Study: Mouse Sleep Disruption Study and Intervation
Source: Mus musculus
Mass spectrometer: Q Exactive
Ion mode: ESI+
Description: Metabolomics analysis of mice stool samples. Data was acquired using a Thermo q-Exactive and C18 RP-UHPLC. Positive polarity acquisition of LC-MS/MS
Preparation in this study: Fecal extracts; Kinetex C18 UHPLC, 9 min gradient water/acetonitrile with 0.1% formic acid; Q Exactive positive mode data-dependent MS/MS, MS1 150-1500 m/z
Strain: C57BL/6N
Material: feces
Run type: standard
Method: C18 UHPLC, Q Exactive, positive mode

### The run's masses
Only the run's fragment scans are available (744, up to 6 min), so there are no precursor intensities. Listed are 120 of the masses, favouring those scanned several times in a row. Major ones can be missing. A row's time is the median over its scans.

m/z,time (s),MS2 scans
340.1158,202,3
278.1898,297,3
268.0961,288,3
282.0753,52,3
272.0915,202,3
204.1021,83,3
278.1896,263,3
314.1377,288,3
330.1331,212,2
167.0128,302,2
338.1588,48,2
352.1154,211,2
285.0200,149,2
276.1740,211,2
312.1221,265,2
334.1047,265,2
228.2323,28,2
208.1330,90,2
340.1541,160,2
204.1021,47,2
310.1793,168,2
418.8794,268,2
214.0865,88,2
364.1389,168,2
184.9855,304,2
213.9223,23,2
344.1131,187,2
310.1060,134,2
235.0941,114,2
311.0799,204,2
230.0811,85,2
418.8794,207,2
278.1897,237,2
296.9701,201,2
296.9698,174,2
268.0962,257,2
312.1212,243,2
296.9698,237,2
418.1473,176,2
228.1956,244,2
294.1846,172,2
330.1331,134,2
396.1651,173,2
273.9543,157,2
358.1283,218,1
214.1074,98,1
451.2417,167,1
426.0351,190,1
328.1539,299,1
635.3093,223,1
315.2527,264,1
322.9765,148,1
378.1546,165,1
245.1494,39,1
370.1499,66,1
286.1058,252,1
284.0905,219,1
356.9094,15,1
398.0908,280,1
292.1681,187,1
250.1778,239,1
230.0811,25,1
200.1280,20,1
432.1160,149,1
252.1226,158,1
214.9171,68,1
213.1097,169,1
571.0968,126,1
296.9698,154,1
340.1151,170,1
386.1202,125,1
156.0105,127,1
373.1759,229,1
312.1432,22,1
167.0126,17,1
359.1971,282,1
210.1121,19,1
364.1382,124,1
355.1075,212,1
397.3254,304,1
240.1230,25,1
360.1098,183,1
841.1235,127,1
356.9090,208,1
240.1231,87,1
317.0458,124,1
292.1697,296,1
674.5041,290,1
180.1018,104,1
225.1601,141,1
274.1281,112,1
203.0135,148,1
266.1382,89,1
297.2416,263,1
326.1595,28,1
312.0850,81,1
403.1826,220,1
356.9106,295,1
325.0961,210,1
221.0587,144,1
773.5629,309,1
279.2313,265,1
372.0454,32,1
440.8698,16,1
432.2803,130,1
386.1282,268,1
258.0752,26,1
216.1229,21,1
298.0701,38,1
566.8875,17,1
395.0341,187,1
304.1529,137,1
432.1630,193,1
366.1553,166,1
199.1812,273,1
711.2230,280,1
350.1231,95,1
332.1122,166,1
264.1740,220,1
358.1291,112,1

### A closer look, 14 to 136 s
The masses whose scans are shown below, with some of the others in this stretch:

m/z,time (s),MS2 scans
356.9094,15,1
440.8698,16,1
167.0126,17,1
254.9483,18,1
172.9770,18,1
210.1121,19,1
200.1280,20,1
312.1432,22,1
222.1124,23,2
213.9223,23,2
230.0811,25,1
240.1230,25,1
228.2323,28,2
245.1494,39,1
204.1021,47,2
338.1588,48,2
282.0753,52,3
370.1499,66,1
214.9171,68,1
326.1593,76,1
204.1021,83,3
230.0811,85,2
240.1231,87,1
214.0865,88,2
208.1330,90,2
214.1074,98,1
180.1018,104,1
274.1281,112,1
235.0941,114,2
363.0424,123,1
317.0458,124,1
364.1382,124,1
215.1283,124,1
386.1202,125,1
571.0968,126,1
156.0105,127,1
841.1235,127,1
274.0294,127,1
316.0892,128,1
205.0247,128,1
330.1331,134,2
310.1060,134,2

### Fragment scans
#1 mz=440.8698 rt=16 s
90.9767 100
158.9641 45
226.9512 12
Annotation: Reads as inorganic or metal-containing ion. Confidence 0.80.

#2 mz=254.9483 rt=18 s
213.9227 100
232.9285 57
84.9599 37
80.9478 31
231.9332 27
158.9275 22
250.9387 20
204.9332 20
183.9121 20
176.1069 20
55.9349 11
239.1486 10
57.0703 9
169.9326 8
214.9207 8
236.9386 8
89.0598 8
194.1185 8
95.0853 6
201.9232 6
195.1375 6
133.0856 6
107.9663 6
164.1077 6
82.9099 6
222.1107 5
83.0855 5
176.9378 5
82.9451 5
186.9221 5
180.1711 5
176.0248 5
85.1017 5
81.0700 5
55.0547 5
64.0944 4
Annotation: Reads as inorganic or metal-containing ion. Confidence 0.80.

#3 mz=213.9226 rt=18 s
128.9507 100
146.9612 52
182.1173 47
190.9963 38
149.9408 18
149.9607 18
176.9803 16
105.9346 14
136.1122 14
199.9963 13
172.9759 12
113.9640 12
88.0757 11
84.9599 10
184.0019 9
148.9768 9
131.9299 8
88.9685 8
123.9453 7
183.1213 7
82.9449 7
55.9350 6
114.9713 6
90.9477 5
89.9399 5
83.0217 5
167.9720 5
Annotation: Reads as inorganic or metal-containing ion. Confidence 0.80.

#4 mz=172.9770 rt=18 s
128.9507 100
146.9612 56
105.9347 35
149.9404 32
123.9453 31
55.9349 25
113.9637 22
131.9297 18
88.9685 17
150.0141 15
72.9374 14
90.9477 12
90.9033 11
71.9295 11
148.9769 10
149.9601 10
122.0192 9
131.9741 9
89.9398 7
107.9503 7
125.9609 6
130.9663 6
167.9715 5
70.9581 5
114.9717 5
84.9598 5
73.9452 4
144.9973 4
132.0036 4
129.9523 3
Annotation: Reads as inorganic or metal-containing ion. Confidence 0.80.

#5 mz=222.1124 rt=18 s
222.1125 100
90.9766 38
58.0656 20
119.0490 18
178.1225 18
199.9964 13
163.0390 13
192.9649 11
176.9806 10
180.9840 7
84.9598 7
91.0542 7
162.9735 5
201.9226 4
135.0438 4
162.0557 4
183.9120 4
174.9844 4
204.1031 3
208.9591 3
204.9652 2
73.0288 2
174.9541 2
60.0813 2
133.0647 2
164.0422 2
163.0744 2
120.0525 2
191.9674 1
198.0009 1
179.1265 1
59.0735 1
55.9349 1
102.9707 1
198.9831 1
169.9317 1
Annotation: Composition C12H16NO3+; not identified further. A better scan would help confirm this.

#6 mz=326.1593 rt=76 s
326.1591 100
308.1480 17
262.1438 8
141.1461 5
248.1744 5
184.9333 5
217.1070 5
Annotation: Tentative composition C16H24NO6+. Confidence 0.73.
Peak assignments: 217.1070: C10H17O5+ | 262.1438: C15H20NO3+ | 308.1480: C16H22NO5+ | 326.1591: precursor

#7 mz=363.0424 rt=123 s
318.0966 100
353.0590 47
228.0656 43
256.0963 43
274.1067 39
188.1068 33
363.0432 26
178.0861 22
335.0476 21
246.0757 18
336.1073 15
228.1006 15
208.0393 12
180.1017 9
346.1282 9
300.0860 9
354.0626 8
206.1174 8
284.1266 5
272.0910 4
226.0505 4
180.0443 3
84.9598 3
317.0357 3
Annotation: Reads as metal adduct ion. Confidence 0.62.

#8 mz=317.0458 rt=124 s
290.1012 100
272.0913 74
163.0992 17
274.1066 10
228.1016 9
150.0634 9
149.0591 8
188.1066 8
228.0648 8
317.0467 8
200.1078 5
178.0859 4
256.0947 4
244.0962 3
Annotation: Reads as metal adduct ion. Confidence 0.54.

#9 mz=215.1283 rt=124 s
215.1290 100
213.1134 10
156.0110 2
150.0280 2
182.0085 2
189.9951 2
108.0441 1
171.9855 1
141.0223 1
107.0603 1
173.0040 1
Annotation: Composition C12H15N4+; not identified further. A better scan would help confirm this.

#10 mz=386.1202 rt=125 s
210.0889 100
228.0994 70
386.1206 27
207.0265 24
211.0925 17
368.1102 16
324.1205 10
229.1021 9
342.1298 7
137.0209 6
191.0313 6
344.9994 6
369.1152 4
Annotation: C18H21NNaO7+; most likely C18H21NO7 as [M+Na]+. No structure assigned. Confidence 0.71.
Peak assignments: 137.0209: C5H6NaO3+ | 191.0313: C8H8NaO4+ | 207.0265: C8H8NaO5+ | 210.0889: C12H13NNaO+ | 228.0994: C12H15NNaO2+ | 324.1205: C17H19NNaO4+ | 342.1298: C17H21NNaO5+ | 368.1102: C18H19NNaO6+ | 386.1206: precursor

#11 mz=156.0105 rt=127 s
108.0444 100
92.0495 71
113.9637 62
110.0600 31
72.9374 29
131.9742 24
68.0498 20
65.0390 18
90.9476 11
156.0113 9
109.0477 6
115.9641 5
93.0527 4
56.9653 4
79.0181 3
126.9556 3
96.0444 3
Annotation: C6H6NO2S+; most likely C6H5NO2S as [M+H]+. No structure assigned. Confidence 0.85.
Peak assignments: 65.0390: C5H5+ | 68.0498: C4H6N+ | 92.0495: C6H6N+ | 108.0444: C6H6NO+ | 113.9637: C3NO2S+ | 156.0113: precursor

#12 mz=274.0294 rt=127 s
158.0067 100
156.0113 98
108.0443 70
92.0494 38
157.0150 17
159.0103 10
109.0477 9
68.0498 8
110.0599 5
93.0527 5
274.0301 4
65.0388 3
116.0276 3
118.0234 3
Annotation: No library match. Formula candidates: C12H8N3O3S+ 0.15.

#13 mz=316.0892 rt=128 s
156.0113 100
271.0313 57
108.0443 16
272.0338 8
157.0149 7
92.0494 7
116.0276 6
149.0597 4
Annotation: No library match. Formula: undetermined. Neutral losses: C2H7N to 271.0313.

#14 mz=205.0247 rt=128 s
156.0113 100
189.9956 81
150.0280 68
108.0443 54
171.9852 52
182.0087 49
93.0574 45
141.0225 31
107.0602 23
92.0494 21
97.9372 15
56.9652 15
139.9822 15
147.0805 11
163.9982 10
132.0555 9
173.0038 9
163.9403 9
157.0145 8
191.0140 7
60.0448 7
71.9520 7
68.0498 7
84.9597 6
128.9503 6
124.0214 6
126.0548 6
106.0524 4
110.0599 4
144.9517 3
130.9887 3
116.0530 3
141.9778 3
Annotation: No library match. Formula: undetermined.

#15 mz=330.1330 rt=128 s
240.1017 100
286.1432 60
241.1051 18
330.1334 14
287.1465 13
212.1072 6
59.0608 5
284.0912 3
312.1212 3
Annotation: C18H20NO5+; most likely C18H19NO5 as [M+H]+. No structure assigned. Confidence 0.74.
Peak assignments: 212.1072: C14H14NO+ | 240.1017: C15H14NO2+ | 286.1432: C17H20NO3+ | 330.1334: precursor

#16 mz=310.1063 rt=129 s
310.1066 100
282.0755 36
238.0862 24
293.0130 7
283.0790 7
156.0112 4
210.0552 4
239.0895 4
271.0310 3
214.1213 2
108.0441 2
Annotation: Tentative composition C18H16NO4+. Confidence 0.58.
Peak assignments: 108.0441: C6H6NO+ | 210.0552: C13H8NO2+ | 238.0862: C15H12NO2+ | 282.0755: C16H12NO4+ | 310.1066: precursor

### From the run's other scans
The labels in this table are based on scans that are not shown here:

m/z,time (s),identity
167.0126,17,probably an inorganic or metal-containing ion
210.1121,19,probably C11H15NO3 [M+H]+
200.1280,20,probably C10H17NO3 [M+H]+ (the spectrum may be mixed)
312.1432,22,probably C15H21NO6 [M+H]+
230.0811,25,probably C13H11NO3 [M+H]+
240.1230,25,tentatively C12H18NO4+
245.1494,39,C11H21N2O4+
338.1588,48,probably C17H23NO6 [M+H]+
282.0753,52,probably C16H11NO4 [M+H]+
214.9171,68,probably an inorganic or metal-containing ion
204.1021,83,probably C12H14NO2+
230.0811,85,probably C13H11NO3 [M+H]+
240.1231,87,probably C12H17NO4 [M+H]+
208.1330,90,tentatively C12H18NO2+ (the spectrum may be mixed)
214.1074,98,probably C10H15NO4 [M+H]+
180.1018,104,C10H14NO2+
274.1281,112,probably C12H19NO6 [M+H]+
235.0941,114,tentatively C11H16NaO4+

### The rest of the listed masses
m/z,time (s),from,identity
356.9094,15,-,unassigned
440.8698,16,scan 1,probably an inorganic or metal-containing ion
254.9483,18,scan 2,probably an inorganic or metal-containing ion
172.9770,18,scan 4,probably an inorganic or metal-containing ion
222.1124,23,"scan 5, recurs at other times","probably C12H16NO3+ (perhaps background, or a peak's tail)"
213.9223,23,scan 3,probably an inorganic or metal-containing ion
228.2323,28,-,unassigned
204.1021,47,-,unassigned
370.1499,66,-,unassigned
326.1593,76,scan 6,tentatively C16H24NO6+
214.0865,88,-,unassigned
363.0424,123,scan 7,probably a metal adduct ion
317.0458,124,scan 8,probably a metal adduct ion
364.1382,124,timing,probably [M+H]+ of the molecule that gives 386.1202 (C18H21NO7)
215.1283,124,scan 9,probably C12H15N4+
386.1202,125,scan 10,probably C18H21NO7 [M+Na]+
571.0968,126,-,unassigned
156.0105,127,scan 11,probably C6H5NO2S [M+H]+
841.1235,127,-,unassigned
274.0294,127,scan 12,unassigned
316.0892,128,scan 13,unassigned
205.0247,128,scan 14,unassigned
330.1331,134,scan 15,probably C18H19NO5 [M+H]+
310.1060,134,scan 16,tentatively C18H16NO4+

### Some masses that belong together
- At 125 s, 2 masses probably come from one molecule, C18H21NO7: 386.1202 [M+Na]+ and 364.1382 [M+H]+.